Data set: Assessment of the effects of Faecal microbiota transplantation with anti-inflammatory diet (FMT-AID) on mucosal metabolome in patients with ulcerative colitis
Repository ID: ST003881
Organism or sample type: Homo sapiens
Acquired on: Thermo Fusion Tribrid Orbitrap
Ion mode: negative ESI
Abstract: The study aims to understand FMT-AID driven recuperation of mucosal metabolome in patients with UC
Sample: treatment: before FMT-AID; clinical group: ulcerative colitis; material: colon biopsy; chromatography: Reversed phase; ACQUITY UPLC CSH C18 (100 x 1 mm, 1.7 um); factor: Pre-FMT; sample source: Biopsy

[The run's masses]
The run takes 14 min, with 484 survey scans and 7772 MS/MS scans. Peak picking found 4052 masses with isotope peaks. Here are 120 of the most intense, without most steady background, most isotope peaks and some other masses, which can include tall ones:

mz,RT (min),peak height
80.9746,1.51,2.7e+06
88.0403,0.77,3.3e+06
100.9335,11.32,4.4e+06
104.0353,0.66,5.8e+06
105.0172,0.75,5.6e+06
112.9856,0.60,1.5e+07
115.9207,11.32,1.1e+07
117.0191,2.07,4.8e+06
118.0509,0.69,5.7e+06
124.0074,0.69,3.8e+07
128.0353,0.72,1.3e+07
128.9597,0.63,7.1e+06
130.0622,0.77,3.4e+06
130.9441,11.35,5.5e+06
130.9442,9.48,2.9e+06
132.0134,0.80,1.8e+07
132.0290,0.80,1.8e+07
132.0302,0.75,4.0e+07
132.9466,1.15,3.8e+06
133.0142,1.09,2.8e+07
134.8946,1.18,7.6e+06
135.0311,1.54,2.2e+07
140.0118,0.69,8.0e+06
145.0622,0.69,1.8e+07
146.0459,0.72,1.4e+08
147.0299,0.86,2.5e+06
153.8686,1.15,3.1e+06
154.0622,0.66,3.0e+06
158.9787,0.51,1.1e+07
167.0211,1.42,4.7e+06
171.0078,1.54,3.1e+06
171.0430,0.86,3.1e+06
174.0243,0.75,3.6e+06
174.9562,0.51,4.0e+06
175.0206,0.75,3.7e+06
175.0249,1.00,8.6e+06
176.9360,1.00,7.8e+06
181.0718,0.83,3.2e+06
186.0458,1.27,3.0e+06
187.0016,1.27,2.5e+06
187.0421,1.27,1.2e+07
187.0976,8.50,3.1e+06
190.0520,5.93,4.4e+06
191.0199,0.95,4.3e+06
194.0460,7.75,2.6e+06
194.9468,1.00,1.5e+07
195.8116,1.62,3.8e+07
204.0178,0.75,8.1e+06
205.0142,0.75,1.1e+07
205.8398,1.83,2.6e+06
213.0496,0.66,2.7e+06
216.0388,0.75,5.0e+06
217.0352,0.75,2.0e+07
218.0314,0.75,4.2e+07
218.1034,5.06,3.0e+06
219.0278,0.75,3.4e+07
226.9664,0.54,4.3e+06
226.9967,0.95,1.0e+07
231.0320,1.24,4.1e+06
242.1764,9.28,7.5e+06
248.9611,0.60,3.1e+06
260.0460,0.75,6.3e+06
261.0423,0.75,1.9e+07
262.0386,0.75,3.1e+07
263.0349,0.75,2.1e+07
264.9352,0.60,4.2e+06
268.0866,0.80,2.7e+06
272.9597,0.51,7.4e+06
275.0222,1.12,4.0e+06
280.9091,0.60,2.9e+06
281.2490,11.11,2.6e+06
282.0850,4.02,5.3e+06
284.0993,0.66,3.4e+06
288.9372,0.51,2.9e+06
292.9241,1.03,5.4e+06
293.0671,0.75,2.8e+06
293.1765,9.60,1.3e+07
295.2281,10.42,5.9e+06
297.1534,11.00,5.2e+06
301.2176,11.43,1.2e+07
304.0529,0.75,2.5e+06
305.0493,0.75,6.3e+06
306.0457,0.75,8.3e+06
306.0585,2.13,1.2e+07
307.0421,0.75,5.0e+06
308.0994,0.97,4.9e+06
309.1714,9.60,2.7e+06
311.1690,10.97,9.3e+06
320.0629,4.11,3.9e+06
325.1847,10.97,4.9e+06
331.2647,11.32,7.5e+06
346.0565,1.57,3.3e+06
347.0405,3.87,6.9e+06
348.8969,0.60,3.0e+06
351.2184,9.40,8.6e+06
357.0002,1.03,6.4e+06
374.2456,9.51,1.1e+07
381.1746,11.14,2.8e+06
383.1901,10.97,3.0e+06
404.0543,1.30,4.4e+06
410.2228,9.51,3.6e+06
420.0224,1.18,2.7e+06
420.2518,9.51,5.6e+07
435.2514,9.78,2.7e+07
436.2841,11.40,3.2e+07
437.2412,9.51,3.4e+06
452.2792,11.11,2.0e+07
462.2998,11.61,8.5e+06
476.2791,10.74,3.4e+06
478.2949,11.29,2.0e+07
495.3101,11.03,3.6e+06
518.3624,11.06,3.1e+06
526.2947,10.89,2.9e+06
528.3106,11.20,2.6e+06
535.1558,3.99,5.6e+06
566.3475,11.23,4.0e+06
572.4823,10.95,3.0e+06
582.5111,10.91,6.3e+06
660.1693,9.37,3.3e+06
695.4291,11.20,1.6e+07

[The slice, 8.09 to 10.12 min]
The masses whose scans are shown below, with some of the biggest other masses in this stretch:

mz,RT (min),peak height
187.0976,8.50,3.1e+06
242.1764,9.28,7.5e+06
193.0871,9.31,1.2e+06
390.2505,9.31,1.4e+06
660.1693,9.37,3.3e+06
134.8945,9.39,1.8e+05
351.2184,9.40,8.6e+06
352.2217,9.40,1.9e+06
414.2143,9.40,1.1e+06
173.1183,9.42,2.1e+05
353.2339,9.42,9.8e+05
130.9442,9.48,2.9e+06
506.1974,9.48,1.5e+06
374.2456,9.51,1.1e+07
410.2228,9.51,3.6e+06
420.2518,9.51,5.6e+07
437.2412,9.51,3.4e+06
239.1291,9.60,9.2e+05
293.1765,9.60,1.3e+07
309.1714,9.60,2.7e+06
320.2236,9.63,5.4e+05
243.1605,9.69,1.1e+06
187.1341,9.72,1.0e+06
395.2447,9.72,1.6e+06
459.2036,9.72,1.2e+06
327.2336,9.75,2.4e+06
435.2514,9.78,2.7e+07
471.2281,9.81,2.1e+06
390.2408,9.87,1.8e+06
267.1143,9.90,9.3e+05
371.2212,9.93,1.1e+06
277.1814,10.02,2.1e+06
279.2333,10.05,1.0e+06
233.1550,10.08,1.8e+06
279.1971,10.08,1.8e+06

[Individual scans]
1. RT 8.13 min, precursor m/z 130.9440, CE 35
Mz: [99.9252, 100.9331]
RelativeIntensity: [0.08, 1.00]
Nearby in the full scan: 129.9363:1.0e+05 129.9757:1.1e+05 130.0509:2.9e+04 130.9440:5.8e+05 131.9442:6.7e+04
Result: Likely inorganic or metal-containing ion.

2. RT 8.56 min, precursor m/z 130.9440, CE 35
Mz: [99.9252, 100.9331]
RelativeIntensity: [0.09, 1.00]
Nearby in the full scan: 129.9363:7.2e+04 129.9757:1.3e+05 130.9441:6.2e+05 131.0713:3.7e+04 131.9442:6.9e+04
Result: Likely inorganic or metal-containing ion.

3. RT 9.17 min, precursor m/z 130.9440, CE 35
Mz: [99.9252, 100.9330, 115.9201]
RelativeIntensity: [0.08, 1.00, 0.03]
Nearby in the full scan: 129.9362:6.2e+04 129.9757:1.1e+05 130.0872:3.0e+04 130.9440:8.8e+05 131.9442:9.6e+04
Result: Likely inorganic or metal-containing ion.

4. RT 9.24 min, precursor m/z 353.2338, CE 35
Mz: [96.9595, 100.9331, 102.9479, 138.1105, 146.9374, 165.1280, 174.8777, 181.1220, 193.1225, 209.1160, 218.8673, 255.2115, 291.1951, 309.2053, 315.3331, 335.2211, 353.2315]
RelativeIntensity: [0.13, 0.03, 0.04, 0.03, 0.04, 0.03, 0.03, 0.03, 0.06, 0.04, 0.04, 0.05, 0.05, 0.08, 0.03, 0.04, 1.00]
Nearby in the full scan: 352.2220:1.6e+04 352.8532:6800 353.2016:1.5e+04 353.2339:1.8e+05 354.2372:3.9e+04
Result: Ion formula C20H33O5-; adduct and structure open.

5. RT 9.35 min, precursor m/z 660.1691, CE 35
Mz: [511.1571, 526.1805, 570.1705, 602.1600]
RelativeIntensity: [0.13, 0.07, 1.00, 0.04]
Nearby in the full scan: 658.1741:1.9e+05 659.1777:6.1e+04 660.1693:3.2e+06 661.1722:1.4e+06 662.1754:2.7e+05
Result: Formula candidates: C27H35NO16P-, score 0.32.

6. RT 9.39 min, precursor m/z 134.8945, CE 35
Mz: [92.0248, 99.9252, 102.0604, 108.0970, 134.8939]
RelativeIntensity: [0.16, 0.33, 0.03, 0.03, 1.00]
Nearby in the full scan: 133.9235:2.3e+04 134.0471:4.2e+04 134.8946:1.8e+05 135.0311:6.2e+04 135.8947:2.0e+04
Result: Likely inorganic or metal-containing ion. A better scan would help confirm this.

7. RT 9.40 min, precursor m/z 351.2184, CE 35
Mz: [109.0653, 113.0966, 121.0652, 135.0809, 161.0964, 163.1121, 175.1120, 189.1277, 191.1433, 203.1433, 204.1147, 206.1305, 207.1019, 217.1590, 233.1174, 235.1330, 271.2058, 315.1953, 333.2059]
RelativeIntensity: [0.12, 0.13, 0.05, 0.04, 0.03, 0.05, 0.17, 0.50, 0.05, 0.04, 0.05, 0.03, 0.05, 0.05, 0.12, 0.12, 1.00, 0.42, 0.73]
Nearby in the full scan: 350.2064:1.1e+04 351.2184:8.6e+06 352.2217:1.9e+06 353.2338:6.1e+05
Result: Level 2: Prostaglandin E2 | C20H32O5 | [M-H]- | CCCCCC(O)C=CC1C(O)CC(=O)C1CC=CCCCC(=O)O The isomer prostaglandin h2 (CCCCCC(O)C=CC1C2CC(OO2)C1CC=CCCCC(=O)O) fits about as well. Class: Lipids and lipid-like molecules / Fatty Acyls.
Assigned peaks: 333.2059 C20H29O4-; 315.1953 C20H27O3-; 271.2058 C19H27O-; 235.1330 C14H19O3-; 233.1174 C14H17O3-; 217.1590 C15H21O-; 207.1019 C12H15O3-; 203.1433 C14H19O-; 191.1433 C13H19O-; 189.1277 C13H17O-; 175.1120 C12H15O-; 163.1121 C11H15O-; 161.0964 C11H13O-; 135.0809 C9H11O-; 121.0652 C8H9O-; 113.0966 C7H13O-; 109.0653 C7H9O-

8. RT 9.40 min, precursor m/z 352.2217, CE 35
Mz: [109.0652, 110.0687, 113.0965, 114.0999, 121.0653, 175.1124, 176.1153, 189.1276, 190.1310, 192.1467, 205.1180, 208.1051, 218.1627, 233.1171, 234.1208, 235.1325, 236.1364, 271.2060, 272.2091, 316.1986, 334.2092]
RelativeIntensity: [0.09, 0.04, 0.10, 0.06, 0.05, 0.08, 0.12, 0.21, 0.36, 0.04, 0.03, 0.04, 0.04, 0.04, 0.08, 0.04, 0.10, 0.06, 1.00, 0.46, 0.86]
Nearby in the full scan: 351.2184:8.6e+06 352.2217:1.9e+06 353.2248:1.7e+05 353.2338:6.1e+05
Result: Ion formula C20H31O5-; adduct and structure open. The selected precursor is its M+1 isotope peak.

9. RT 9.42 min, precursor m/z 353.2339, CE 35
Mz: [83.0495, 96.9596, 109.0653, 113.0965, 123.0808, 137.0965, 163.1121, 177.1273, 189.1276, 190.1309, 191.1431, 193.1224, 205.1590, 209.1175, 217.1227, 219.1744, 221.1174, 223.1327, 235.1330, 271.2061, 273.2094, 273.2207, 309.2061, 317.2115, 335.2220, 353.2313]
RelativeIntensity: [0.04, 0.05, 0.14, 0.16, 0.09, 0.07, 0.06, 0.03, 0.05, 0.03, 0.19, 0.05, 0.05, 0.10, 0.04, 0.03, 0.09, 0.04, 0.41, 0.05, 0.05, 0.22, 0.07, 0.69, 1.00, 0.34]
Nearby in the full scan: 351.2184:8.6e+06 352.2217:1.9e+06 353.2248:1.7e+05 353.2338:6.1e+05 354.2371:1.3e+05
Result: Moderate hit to alprostadil, CCCCCC(O)C=CC1C(O)CC(=O)C1CCCCCCC(=O)O; C20H34O5 as [M-H]-. The formula is firmer than the structure. The spectrum does not separate it from Prostaglandin H1 (CCCCCC(O)C=CC1C2CC(OO2)C1CCCCCCC(=O)O).
Assigned peaks: 353.2313 C20H33O5- precursor; 335.2220 C20H31O4-; 317.2115 C20H29O3-; 273.2207 C19H29O-; 271.2061 C19H27O-; 235.1330 C14H19O3-; 223.1327 C13H19O3-; 221.1174 C13H17O3-; 219.1744 C15H23O-; 209.1175 C12H17O3-; 205.1590 C14H21O-; 191.1431 C13H19O-; 189.1276 C13H17O-; 177.1273 C12H17O-; 163.1121 C11H15O-; 137.0965 C9H13O-; 123.0808 C8H11O-; 113.0965 C7H13O-; 109.0653 C7H9O-; 83.0495 C5H7O-

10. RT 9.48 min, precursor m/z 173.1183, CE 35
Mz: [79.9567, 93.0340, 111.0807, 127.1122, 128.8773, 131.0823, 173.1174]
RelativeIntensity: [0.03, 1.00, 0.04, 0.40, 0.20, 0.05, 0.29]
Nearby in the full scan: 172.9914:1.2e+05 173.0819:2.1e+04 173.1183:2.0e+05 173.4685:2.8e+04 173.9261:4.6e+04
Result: Ion formula C9H17O3-; adduct and structure open.
Assigned peaks: 173.1174 C9H17O3- precursor; 127.1122 C8H15O-; 111.0807 C7H11O-; 93.0340 C6H5O-

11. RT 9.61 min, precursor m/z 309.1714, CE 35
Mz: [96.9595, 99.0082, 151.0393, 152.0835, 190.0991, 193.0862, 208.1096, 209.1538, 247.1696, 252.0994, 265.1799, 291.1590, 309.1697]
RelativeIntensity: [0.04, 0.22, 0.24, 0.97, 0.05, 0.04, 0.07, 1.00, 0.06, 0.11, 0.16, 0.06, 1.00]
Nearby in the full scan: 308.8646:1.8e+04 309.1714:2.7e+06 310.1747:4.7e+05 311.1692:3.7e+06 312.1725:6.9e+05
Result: Ion formula C17H25O5-; adduct and structure open.
Assigned peaks: 309.1697 C17H25O5- precursor; 291.1590 C17H23O4-; 265.1799 C16H25O3-; 252.0994 C13H16O5-•; 247.1696 C16H23O2-; 209.1538 C13H21O2-; 193.0862 C11H13O3-; 152.0835 C9H12O2-•; 151.0393 C8H7O3-; 99.0082 C4H3O3-

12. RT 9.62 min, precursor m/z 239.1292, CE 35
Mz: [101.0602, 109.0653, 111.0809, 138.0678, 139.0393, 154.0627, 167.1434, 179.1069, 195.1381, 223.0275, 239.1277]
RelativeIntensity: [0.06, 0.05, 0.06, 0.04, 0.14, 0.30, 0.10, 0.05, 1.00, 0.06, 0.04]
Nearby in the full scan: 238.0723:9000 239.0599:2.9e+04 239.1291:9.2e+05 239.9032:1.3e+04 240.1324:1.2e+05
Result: Likely formula C13H20O4 ([M-H]-, ion C13H19O4-).
Assigned peaks: 239.1277 C13H19O4- precursor; 195.1381 C12H19O2-; 179.1069 C11H15O2-; 167.1434 C11H19O-; 154.0627 C8H10O3-•; 139.0393 C7H7O3-; 111.0809 C7H11O-; 109.0653 C7H9O-; 101.0602 C5H9O2-
Candidates for C13H20O4 [M-H]-, with the chance of each: CC(C)CC(=O)C1=C(O)C(CC(C)C)OC1=O: 0.07; CC(C)(C)C(=O)C1(O)OC(=O)C=C1C(C)(C)C (in silico): 0.07; something else: 0.86

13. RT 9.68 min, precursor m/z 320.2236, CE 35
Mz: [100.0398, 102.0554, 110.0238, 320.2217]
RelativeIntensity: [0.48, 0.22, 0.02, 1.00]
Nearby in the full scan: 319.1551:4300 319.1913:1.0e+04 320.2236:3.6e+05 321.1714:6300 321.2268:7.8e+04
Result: Likely formula C19H31NO3 ([M-H]-, ion C19H30NO3-). Class: Benzene and substituted derivatives.
Assigned peaks: 320.2217 C19H30NO3- precursor; 102.0554 C4H8NO2-; 100.0398 C4H6NO2-
Candidates for C19H31NO3 [M-H]-, with the chance of each: CC(C)(C)c1cc(CCC(=O)NCCO)cc(C(C)(C)C)c1O: 0.49; something else: 0.51

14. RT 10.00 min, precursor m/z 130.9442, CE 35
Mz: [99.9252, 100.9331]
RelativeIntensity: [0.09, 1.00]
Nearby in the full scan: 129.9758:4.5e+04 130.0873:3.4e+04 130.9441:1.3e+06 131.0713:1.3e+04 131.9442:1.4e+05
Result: Likely inorganic or metal-containing ion.

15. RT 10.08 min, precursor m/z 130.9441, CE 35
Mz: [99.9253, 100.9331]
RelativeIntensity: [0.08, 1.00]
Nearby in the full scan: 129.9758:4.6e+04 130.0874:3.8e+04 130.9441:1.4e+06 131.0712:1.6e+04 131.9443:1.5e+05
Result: Likely inorganic or metal-containing ion.

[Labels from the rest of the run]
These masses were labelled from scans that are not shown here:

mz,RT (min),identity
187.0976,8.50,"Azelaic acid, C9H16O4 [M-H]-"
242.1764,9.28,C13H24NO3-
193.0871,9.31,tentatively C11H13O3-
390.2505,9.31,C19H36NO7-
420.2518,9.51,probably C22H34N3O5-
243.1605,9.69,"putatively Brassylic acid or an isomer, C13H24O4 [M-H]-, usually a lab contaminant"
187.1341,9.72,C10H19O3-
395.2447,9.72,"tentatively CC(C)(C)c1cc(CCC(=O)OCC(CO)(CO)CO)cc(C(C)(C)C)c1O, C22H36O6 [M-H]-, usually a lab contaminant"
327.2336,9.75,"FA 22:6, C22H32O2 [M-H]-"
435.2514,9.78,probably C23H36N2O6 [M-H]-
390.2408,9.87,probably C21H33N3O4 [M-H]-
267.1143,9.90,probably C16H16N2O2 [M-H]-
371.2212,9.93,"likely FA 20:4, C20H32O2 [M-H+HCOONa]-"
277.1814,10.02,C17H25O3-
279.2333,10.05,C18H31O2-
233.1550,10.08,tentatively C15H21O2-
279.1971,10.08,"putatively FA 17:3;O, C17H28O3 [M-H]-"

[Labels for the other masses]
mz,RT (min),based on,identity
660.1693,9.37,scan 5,unknown
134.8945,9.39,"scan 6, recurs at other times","probably an inorganic or metal-containing ion (perhaps background, or a peak's tail)"
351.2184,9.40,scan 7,"putatively Prostaglandin E2 or an isomer, C20H32O5 [M-H]-"
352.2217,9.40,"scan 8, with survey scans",probably an isotope peak of 351.2184
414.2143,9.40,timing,probably [M+NO3]- of the molecule that gives 351.2184 (putatively Prostaglandin E2 or an isomer)
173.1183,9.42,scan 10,C9H17O3-
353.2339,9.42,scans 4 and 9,"tentatively alprostadil or an isomer, C20H34O5 [M-H]-"
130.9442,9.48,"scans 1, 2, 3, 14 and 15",probably an inorganic or metal-containing ion
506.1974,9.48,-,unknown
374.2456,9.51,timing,probably [M-H]- of the molecule that gives 420.2518 (C21H33N3O3)
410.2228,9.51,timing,probably [M+Cl]- of the molecule that gives 420.2518 (C21H33N3O3)
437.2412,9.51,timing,probably [M+NO3]- of the molecule that gives 420.2518 (C21H33N3O3)
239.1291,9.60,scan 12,probably C13H20O4 [M-H]-
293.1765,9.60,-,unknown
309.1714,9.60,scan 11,C17H25O5-
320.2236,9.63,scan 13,probably C19H31NO3 [M-H]-
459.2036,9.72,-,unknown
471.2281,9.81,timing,probably [M+Cl]- of the molecule that gives 435.2514 (C23H36N2O6)

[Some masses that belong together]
- At 9.40 min, 2 masses probably come from one molecule, putatively Prostaglandin E2 or an isomer (C20H32O5): 351.2184 [M-H]- and 414.2143 [M+NO3]-.
- At 9.51 min, 4 masses probably come from one molecule, C21H33N3O3: 420.2518 [M+HCOO]-, 374.2456 [M-H]-, 410.2228 [M+Cl]- and 437.2412 [M+NO3]-.
- At 9.78 min, 2 masses probably come from one molecule, C23H36N2O6: 435.2514 [M-H]- and 471.2281 [M+Cl]-.